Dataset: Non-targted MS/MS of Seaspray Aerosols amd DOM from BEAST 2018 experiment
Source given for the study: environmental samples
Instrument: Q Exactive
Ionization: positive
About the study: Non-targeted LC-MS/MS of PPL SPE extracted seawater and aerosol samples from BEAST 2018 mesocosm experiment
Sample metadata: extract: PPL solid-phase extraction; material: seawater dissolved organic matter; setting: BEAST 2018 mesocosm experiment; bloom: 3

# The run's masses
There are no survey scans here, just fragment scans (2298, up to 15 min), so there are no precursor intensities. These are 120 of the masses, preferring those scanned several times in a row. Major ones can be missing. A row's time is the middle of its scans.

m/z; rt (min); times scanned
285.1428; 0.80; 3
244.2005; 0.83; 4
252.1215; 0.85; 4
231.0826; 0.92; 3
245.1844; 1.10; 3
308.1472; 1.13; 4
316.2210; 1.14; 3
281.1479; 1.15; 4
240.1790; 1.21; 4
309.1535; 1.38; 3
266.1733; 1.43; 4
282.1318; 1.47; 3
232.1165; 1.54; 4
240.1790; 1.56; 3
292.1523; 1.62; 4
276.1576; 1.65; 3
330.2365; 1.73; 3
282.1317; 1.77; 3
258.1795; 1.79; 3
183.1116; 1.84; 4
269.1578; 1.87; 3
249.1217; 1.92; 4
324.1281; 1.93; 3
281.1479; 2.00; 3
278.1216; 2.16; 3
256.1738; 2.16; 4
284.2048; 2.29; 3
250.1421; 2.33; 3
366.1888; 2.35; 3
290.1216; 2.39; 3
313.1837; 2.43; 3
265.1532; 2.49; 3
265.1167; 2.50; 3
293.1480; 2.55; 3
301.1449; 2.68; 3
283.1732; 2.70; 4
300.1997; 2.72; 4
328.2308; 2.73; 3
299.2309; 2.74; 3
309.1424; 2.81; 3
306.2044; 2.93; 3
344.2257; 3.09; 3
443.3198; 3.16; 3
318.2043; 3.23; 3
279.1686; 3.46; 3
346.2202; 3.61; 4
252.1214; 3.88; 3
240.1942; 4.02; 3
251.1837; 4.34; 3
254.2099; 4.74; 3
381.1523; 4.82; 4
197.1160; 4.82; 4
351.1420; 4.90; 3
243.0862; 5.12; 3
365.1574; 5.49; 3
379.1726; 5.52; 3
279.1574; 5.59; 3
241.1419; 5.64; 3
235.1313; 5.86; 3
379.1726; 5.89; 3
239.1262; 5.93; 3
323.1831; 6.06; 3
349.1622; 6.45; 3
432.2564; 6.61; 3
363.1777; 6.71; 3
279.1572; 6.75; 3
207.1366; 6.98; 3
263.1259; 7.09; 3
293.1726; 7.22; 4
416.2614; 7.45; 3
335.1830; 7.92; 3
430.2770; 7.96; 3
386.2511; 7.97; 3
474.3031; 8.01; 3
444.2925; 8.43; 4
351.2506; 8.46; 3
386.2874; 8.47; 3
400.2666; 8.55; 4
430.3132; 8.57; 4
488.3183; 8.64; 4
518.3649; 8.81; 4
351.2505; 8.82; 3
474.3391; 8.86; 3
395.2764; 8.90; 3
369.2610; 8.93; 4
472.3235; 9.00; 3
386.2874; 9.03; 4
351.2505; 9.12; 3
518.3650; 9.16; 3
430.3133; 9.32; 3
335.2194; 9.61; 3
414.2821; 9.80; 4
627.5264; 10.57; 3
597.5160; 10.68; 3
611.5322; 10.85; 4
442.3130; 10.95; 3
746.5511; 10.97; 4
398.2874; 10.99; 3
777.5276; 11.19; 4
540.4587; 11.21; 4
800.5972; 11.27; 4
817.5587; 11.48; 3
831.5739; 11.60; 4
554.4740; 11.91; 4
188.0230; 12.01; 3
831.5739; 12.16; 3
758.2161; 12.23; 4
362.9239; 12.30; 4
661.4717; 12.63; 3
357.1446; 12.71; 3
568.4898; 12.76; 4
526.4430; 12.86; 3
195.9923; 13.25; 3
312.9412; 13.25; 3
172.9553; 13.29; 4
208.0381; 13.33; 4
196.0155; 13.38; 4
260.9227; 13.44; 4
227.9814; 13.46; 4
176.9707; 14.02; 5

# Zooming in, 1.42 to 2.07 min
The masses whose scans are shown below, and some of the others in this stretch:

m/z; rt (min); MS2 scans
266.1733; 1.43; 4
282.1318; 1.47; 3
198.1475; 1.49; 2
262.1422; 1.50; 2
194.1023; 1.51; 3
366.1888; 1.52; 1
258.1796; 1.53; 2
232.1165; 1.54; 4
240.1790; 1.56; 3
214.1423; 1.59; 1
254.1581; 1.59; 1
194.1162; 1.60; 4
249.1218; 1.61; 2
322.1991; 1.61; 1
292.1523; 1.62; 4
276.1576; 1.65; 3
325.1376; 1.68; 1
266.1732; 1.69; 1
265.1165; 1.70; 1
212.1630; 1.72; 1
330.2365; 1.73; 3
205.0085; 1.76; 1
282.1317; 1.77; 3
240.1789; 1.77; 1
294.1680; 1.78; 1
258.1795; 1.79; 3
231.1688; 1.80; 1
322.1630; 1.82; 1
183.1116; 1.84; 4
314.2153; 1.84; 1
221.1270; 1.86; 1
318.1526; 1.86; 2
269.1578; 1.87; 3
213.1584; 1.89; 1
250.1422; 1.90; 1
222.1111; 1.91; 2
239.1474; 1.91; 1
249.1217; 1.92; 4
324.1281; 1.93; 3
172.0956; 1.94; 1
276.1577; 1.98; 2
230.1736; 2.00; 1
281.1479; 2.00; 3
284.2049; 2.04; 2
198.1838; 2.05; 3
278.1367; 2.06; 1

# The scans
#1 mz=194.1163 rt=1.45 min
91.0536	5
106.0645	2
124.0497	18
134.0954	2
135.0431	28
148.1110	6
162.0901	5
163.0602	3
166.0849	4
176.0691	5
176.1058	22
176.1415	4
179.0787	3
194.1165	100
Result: Likely formula C11H15NO2 ([M+H]+, ion C11H16NO2+). (p = 0.89).
Annotated peaks: 194.1165 C11H16NO2+ (precursor); 176.1058 C11H14NO+ (H2O lost); 166.0849 C9H12NO2+ (C2H4 lost); 162.0901 C10H12NO+ (CH4O lost); 148.1110 C10H14N+ (CH2O2 lost); 135.0431 C8H7O2+ (C3H9N lost); 134.0954 C9H12N+ (C2H4O2 lost); 106.0645 C7H8N+ (C4H8O2 lost); 91.0536 C7H7+

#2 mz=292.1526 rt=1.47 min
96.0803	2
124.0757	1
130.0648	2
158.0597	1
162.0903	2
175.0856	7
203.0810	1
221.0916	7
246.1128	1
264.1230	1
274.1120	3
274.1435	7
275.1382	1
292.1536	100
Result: Best ion formula, uncertain: C16H22NO4+. This spectrum alone may not be enough to confirm it.

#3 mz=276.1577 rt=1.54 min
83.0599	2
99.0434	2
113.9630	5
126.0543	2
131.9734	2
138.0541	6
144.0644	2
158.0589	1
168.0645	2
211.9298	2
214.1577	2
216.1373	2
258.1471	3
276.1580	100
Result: Best ion formula, uncertain: C16H22NO3+. (p = 0.72).
Annotated peaks: 276.1580 C16H22NO3+ (precursor); 258.1471 C16H20NO2+ (H2O lost); 216.1373 C14H18NO+ (C2H4O2 lost); 214.1577 C15H20N+ (CH2O3 lost); 168.0645 C8H10NO3+; 158.0589 C10H8NO+; 144.0644 C6H10NO3+; 138.0541 C7H8NO2+; 126.0543 C6H8NO2+; 99.0434 C5H7O2+

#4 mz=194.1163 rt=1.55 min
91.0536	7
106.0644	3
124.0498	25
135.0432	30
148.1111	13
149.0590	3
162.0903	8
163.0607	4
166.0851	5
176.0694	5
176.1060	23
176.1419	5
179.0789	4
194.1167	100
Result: Likely formula C11H15NO2 ([M+H]+, ion C11H16NO2+). (p = 0.88).
Annotated peaks: 194.1167 C11H16NO2+ (precursor); 176.1060 C11H14NO+ (H2O lost); 166.0851 C9H12NO2+ (C2H4 lost); 162.0903 C10H12NO+ (CH4O lost); 149.0590 C9H9O2+ (C2H7N lost); 148.1111 C10H14N+ (CH2O2 lost); 135.0432 C8H7O2+ (C3H9N lost); 106.0644 C7H8N+ (C4H8O2 lost); 91.0536 C7H7+

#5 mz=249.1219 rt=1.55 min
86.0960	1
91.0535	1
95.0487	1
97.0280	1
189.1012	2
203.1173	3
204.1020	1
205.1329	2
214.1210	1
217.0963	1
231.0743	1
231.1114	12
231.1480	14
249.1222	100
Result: Composition C13H17N2O3+; not identified further. (p = 0.92).
Annotated peaks: 249.1222 C13H17N2O3+ (precursor); 231.1114 C13H15N2O2+ (H2O lost); 217.0963 C12H13N2O2+ (CH4O lost); 205.1329 C12H17N2O+ (CO2 lost); 203.1173 C12H15N2O+ (CH2O2 lost); 189.1012 C11H13N2O+ (C2H4O2 lost); 97.0280 C5H5O2+; 95.0487 C6H7O+; 91.0535 C7H7+; 86.0960 C5H12N+

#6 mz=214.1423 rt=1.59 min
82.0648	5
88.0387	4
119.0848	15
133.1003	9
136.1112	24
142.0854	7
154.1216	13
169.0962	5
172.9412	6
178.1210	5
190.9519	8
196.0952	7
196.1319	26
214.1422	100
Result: Composition C11H20NO3+; not identified further. (p = 1.00).
Annotated peaks: 214.1422 C11H20NO3+ (precursor); 196.1319 C11H18NO2+ (H2O lost); 178.1210 C11H16NO+ (2 H2O lost); 154.1216 C9H16NO+ (C2H4O2 lost); 142.0854 C7H12NO2+ (C4H8O lost); 136.1112 C9H14N+ (C2H6O3 lost); 133.1003 C10H13+; 119.0848 C9H11+; 88.0387 C3H6NO2+; 82.0648 C5H8N+

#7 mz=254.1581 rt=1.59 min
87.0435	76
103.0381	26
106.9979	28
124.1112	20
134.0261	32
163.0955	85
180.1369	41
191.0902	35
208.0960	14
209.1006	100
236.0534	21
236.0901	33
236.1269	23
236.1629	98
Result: Likely formula C10H20O6 ([M+NH4]+, ion C10H24NO6+). (p = 0.75).
Annotated peaks: 209.1006 C8H17O6+ (C2H7N lost); 191.0902 C8H15O5+; 163.0955 C7H15O4+ (C3H9NO2 lost); 103.0381 C4H7O3+; 87.0435 C4H7O2+

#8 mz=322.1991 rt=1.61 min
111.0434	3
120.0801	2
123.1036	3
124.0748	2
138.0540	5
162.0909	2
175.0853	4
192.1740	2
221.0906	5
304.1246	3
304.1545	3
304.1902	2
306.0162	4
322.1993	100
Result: Best ion formula, uncertain: C18H28NO4+. This spectrum alone may not be enough to confirm it. (p = 0.72).
Annotated peaks: 322.1993 C18H28NO4+ (precursor); 192.1740 C13H22N+; 162.0909 C10H12NO+; 138.0540 C7H8NO2+; 124.0748 C7H10NO+; 120.0801 C8H10N+; 111.0434 C6H7O2+

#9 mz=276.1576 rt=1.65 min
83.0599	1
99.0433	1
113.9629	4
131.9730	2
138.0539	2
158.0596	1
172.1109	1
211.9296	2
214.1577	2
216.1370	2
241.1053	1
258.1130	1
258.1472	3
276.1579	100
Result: Best ion formula, uncertain: C16H22NO3+. (p = 0.72).
Annotated peaks: 276.1579 C16H22NO3+ (precursor); 258.1472 C16H20NO2+ (H2O lost); 216.1370 C14H18NO+ (C2H4O2 lost); 214.1577 C15H20N+ (CH2O3 lost); 172.1109 C12H14N+; 158.0596 C10H8NO+; 138.0539 C7H8NO2+; 99.0433 C5H7O2+

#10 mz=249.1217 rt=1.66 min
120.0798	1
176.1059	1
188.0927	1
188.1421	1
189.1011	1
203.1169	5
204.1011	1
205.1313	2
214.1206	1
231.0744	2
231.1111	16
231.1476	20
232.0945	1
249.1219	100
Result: Composition C13H17N2O3+; not identified further. (p = 0.92).
Annotated peaks: 249.1219 C13H17N2O3+ (precursor); 232.0945 C13H14NO3+ (NH3 lost); 231.1111 C13H15N2O2+ (H2O lost); 205.1313 C12H17N2O+ (CO2 lost); 204.1011 C12H14NO2+ (CH3NO lost); 203.1169 C12H15N2O+ (CH2O2 lost); 189.1011 C11H13N2O+ (C2H4O2 lost); 176.1059 C11H14NO+ (C2H3NO2 lost); 120.0798 C8H10N+

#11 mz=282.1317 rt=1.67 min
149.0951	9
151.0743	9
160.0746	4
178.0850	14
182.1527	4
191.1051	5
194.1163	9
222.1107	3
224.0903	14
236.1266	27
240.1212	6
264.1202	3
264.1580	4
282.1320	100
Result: Likely formula C14H19NO5 ([M+H]+, ion C14H20NO5+). (p = 0.96). Class: Carboxylic acids and derivatives.
Annotated peaks: 282.1320 C14H20NO5+ (precursor); 240.1212 C12H18NO4+ (C2H2O lost); 236.1266 C13H18NO3+ (CH2O2 lost); 224.0903 C11H14NO4+ (C3H6O lost); 222.1107 C12H16NO3+ (C2H4O2 lost); 194.1163 C11H16NO2+ (C3H4O3 lost); 191.1051 C12H15O2+ (C2H5NO3 lost); 182.1527 C11H20NO+ (C3O4 lost); 178.0850 C10H12NO2+; 160.0746 C10H10NO+; 151.0743 C9H11O2+; 149.0951 C10H13O+
Chance of each structure for C14H19NO5 [M+H]+: CC(=O)C=CC=C(C)C1CNC(C(=O)O)C1CC(=O)O (in silico) 0.22; other 0.78

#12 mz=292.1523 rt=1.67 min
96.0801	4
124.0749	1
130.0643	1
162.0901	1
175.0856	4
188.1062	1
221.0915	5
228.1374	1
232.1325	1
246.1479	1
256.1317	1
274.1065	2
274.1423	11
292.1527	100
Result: Composition C16H22NO4+; not identified further. (p = 1.00).
Annotated peaks: 292.1527 C16H22NO4+ (precursor); 274.1423 C16H20NO3+ (H2O lost); 256.1317 C16H18NO2+ (2 H2O lost); 246.1479 C15H20NO2+ (CH2O2 lost); 232.1325 C14H18NO2+ (C2H4O2 lost); 228.1374 C15H18NO+ (CH2O2 + H2O lost); 188.1062 C12H14NO+; 162.0901 C10H12NO+; 130.0643 C9H8N+; 124.0749 C7H10NO+; 96.0801 C6H10N+

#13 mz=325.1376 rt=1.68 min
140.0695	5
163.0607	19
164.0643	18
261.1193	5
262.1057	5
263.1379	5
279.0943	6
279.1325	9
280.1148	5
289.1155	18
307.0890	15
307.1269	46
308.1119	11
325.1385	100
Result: Likely formula C15H20N2O6 ([M+H]+, ion C15H21N2O6+). (p = 0.76).
Annotated peaks: 325.1385 C15H21N2O6+ (precursor); 307.1269 C15H19N2O5+ (H2O lost); 289.1155 C15H17N2O4+ (2 H2O lost); 279.1325 C14H19N2O4+ (CH2O2 lost); 263.1379 C14H19N2O3+ (CH2O3 lost); 262.1057 C14H16NO4+ (CH5NO2 lost); 163.0607 C9H9NO2+•; 140.0695 C7H10NO2+

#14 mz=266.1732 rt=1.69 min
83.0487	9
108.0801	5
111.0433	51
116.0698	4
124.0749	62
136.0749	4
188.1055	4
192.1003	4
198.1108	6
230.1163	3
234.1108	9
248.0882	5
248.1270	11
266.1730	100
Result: Composition C15H24NO3+; not identified further. (p = 0.99).
Annotated peaks: 266.1730 C15H24NO3+ (precursor); 198.1108 C10H16NO3+ (C5H8 lost); 192.1003 C11H14NO2+ (C4H10O lost); 188.1055 C12H14NO+; 136.0749 C8H10NO+; 124.0749 C7H10NO+; 116.0698 C5H10NO2+; 111.0433 C6H7O2+; 108.0801 C7H10N+; 83.0487 C5H7O+

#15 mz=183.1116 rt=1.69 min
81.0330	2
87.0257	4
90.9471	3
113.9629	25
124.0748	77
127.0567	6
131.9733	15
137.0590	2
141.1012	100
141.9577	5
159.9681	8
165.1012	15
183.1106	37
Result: Likely formula C9H14N2O2 ([M+H]+, ion C9H15N2O2+). (p = 0.77).
Annotated peaks: 183.1106 C9H15N2O2+ (precursor); 165.1012 C9H13N2O+ (H2O lost); 141.1012 C7H13N2O+ (C2H2O lost); 124.0748 C7H10NO+ (C2H5NO lost)

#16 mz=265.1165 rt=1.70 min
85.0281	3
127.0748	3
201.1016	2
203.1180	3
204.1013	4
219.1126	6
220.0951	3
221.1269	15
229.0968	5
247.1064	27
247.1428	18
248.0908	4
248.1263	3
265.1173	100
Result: Composition C13H17N2O4+; not identified further. (p = 1.00).
Annotated peaks: 265.1173 C13H17N2O4+ (precursor); 248.0908 C13H14NO4+ (NH3 lost); 247.1064 C13H15N2O3+ (H2O lost); 221.1269 C12H17N2O2+ (CO2 lost); 220.0951 C12H14NO3+ (CH3NO lost); 204.1013 C12H14NO2+ (CH3NO2 lost); 201.1016 C12H13N2O+ (CH2O2 + H2O lost); 127.0748 C7H11O2+; 85.0281 C4H5O2+

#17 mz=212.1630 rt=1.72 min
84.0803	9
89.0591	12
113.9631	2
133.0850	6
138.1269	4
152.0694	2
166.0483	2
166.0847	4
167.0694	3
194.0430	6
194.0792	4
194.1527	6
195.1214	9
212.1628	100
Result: Best ion formula, uncertain: C12H22NO2+.

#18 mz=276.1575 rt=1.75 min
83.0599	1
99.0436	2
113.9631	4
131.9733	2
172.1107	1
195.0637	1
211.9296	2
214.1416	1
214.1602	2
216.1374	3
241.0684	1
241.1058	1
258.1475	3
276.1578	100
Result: Best ion formula, uncertain: C16H22NO3+. (p = 0.72).
Annotated peaks: 276.1578 C16H22NO3+ (precursor); 258.1475 C16H20NO2+ (H2O lost); 216.1374 C14H18NO+ (C2H4O2 lost); 172.1107 C12H14N+; 99.0436 C5H7O2+

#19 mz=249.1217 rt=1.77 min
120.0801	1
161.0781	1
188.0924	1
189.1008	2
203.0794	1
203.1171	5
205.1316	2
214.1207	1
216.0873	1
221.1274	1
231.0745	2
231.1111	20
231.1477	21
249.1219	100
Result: Composition C13H17N2O3+; not identified further. (p = 0.92).
Annotated peaks: 249.1219 C13H17N2O3+ (precursor); 231.1111 C13H15N2O2+ (H2O lost); 221.1274 C12H17N2O2+ (CO lost); 205.1316 C12H17N2O+ (CO2 lost); 203.1171 C12H15N2O+ (CH2O2 lost); 203.0794 C11H11N2O2+ (C2H6O lost); 189.1008 C11H13N2O+ (C2H4O2 lost); 120.0801 C8H10N+

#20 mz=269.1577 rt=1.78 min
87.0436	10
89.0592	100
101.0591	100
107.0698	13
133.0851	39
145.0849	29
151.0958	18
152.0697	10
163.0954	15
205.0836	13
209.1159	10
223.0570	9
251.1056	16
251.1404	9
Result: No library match. Tentative formulas, best first: C11H25O7+ 0.62. Top candidate: [M+H]+ of C11H24O7. Under C11H25O7+: peaks explained: 163.0954 C7H15O4+, 151.0958 C6H15O4+, 145.0849 C7H13O3+, 133.0851 C6H13O3+, 107.0698 C4H11O3+, 101.0591 C5H9O2+, 89.0592 C4H9O2+, 87.0436 C4H7O2+.

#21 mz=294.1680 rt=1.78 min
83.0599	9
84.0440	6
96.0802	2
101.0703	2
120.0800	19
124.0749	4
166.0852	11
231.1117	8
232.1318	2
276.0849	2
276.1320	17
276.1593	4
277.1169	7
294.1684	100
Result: Best ion formula, uncertain: C16H24NO4+.

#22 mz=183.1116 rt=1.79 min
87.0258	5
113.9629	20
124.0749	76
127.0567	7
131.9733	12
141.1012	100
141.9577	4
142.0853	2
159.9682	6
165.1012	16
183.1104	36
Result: Likely formula C9H14N2O2 ([M+H]+, ion C9H15N2O2+). (p = 0.77).
Annotated peaks: 183.1104 C9H15N2O2+ (precursor); 165.1012 C9H13N2O+ (H2O lost); 141.1012 C7H13N2O+ (C2H2O lost); 124.0749 C7H10NO+ (C2H5NO lost)

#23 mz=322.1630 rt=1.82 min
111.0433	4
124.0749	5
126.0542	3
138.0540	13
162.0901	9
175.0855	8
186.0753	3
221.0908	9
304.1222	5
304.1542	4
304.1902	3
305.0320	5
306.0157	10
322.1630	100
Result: Best ion formula, uncertain: C17H24NO5+. This spectrum alone may not be enough to confirm it. (p = 0.57).
Annotated peaks: 322.1630 C17H24NO5+ (precursor); 186.0753 C8H12NO4+; 162.0901 C10H12NO+; 138.0540 C7H8NO2+; 126.0542 C6H8NO2+; 124.0749 C7H10NO+; 111.0433 C6H7O2+

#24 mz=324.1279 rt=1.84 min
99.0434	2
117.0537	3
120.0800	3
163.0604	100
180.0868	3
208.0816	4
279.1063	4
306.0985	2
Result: Likely formula C13H17N5O5 ([M+H]+, ion C13H18N5O5+). (p = 0.87). Class: Purine nucleosides.
Annotated peaks: 279.1063 C12H15N4O4+ (CH3NO lost); 163.0604 C7H7N4O+

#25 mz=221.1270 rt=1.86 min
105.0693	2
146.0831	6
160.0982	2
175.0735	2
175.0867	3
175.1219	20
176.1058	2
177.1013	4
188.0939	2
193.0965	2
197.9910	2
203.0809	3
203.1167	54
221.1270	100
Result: Likely formula C12H16N2O2 ([M+H]+, ion C12H17N2O2+). (p = 0.75).
Annotated peaks: 221.1270 C12H17N2O2+ (precursor); 203.1167 C12H15N2O+ (H2O lost); 177.1013 C10H13N2O+ (C2H4O lost); 176.1058 C11H14NO+ (CH3NO lost); 175.1219 C11H15N2+ (CH2O2 lost); 146.0831 C9H10N2+•

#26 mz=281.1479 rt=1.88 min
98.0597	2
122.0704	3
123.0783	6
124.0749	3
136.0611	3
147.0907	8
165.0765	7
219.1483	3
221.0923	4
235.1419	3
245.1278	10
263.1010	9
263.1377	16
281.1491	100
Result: Likely formula C14H20N2O4 ([M+H]+, ion C14H21N2O4+). This scan alone may not settle the call. (p = 0.73).
Annotated peaks: 281.1491 C14H21N2O4+ (precursor); 263.1377 C14H19N2O3+ (H2O lost); 235.1419 C13H19N2O2+ (CH2O2 lost); 219.1483 C13H19N2O+ (CH2O3 lost); 165.0765 C9H11NO2+•; 147.0907 C9H11N2+; 124.0749 C7H10NO+; 98.0597 C5H8NO+

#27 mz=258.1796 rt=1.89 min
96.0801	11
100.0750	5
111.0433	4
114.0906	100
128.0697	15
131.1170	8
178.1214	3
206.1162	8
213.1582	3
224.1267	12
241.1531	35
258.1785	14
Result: Likely formula C12H23N3O3 ([M+H]+, ion C12H24N3O3+). (p = 0.97). Class: Fatty Acyls.
Annotated peaks: 258.1785 C12H24N3O3+ (precursor); 241.1531 C12H21N2O3+ (NH3 lost); 131.1170 C6H15N2O+; 128.0697 C6H10NO2+; 114.0906 C6H12NO+; 100.0750 C5H10NO+; 96.0801 C6H10N+
Chance of each structure for C12H23N3O3 [M+H]+: NC(=O)CCCCCNC(=O)CCCCC(N)=O (in silico) 0.18; other 0.82

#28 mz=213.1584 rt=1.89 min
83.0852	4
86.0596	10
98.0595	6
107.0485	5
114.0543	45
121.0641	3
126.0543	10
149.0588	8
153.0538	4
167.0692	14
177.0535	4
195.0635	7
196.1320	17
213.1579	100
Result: Composition C11H21N2O2+; not identified further. (p = 1.00).
Annotated peaks: 213.1579 C11H21N2O2+ (precursor); 196.1320 C11H18NO2+ (NH3 lost); 126.0543 C6H8NO2+ (C5H13N lost); 121.0641 C8H9O+; 114.0543 C5H8NO2+ (C6H13N lost); 107.0485 C7H7O+; 98.0595 C5H8NO+; 86.0596 C4H8NO+; 83.0852 C6H11+

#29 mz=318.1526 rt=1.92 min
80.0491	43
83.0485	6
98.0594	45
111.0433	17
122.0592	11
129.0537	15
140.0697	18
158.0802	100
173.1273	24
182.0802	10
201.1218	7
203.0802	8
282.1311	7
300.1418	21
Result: Composition C14H24NO7+; not identified further. (p = 1.00).
Annotated peaks: 300.1418 C14H22NO6+ (H2O lost); 282.1311 C14H20NO5+ (2 H2O lost); 182.0802 C9H12NO3+; 158.0802 C7H12NO3+; 140.0697 C7H10NO2+; 129.0537 C6H9O3+; 122.0592 C7H8NO+; 111.0433 C6H7O2+; 98.0594 C5H8NO+; 83.0485 C5H7O+; 80.0491 C5H6N+

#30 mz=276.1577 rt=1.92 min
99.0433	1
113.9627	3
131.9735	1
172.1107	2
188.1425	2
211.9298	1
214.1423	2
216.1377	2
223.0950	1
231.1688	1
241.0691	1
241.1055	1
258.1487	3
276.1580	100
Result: Best ion formula, uncertain: C16H22NO3+. (p = 0.72).
Annotated peaks: 276.1580 C16H22NO3+ (precursor); 216.1377 C14H18NO+ (C2H4O2 lost); 188.1425 C13H18N+ (C3H4O3 lost); 172.1107 C12H14N+; 99.0433 C5H7O2+

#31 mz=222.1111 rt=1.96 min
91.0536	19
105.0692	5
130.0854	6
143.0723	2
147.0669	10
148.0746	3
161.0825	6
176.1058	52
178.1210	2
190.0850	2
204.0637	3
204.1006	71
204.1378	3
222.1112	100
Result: Composition C12H16NO3+; not identified further. (p = 1.00).
Annotated peaks: 222.1112 C12H16NO3+ (precursor); 204.1006 C12H14NO2+ (H2O lost); 176.1058 C11H14NO+ (CH2O2 lost); 148.0746 C9H10NO+ (C3H6O2 lost); 147.0669 C9H9NO+•; 130.0854 C6H12NO2+ (C6H4O lost); 105.0692 C8H9+; 91.0536 C7H7+

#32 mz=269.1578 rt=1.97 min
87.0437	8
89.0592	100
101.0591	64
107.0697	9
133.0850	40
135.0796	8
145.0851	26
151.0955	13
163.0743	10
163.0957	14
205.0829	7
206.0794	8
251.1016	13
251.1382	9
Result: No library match. Tentative formulas, best first: C11H25O7+ 0.64. Top candidate: [M+H]+ of C11H24O7. Under C11H25O7+: assigned product ions: 163.0957 C7H15O4+, 151.0955 C6H15O4+, 145.0851 C7H13O3+, 135.0796 C9H11O+, 133.0850 C6H13O3+, 107.0697 C4H11O3+, 101.0591 C5H9O2+, 89.0592 C4H9O2+, 87.0437 C4H7O2+.

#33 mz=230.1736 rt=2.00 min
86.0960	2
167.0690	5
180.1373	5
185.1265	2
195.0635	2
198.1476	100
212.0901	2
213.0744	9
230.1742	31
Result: Composition C12H24NO3+; not identified further. (p = 0.99).
Annotated peaks: 230.1742 C12H24NO3+ (precursor); 198.1476 C11H20NO2+ (CH4O lost); 180.1373 C11H18NO+

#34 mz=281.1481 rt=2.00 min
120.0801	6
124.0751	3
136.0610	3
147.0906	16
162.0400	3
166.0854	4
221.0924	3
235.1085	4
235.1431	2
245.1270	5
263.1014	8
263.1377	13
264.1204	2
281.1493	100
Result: Best ion formula, uncertain: C14H21N2O4+. (p = 0.55).
Annotated peaks: 281.1493 C14H21N2O4+ (precursor); 264.1204 C14H18NO4+ (NH3 lost); 263.1377 C14H19N2O3+ (H2O lost); 245.1270 C14H17N2O2+ (2 H2O lost); 235.1431 C13H19N2O2+ (CH2O2 lost); 166.0854 C9H12NO2+; 147.0906 C9H11N2+; 124.0751 C7H10NO+; 120.0801 C8H10N+

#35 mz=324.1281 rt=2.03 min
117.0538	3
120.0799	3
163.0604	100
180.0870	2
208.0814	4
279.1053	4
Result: Likely formula C13H17N5O5 ([M+H]+, ion C13H18N5O5+). (p = 0.87).
Annotated peaks: 163.0604 C7H7N4O+

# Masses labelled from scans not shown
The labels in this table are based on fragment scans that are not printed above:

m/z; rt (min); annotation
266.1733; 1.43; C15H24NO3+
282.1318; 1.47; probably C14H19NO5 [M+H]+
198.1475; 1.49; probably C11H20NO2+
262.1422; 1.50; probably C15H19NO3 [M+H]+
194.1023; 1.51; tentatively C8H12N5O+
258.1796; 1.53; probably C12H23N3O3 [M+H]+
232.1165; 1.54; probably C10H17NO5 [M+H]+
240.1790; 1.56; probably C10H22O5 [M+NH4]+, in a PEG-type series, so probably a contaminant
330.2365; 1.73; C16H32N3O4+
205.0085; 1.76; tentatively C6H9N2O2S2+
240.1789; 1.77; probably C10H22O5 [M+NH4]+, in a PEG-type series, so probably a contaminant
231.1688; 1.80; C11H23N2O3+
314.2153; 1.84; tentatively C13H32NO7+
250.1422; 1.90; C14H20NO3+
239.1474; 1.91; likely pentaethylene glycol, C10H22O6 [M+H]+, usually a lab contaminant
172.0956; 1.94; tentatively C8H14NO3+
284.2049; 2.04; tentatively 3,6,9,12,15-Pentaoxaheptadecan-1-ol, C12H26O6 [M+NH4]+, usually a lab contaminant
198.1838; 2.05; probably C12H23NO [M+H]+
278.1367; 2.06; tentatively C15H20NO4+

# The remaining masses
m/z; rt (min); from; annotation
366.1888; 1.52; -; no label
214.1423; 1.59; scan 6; C11H20NO3+
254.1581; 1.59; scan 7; probably C10H20O6 [M+NH4]+
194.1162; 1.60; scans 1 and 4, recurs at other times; probably C11H15NO2 [M+H]+ (perhaps background, or a peak's tail)
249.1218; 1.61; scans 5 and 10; C13H17N2O3+
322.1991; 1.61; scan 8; tentatively C18H28NO4+
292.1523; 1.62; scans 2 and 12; tentatively C16H22NO4+
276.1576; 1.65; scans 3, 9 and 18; tentatively C16H22NO3+
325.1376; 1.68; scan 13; probably C15H20N2O6 [M+H]+
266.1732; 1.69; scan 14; C15H24NO3+
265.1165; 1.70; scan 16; C13H17N2O4+
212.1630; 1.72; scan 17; tentatively C12H22NO2+
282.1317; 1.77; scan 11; probably C14H19NO5 [M+H]+
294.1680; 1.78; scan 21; tentatively C16H24NO4+
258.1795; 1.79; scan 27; probably C12H23N3O3 [M+H]+
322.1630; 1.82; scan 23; tentatively C17H24NO5+
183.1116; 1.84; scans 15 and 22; probably C9H14N2O2 [M+H]+
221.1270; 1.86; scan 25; probably C12H16N2O2 [M+H]+
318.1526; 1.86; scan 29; C14H24NO7+
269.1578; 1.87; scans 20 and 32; no label
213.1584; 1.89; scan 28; C11H21N2O2+
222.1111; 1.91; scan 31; C12H16NO3+
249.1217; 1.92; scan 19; C13H17N2O3+
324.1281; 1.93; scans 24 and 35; probably C13H17N5O5 [M+H]+
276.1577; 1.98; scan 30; tentatively C16H22NO3+
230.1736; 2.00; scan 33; C12H24NO3+
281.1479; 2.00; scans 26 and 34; probably C14H20N2O4 [M+H]+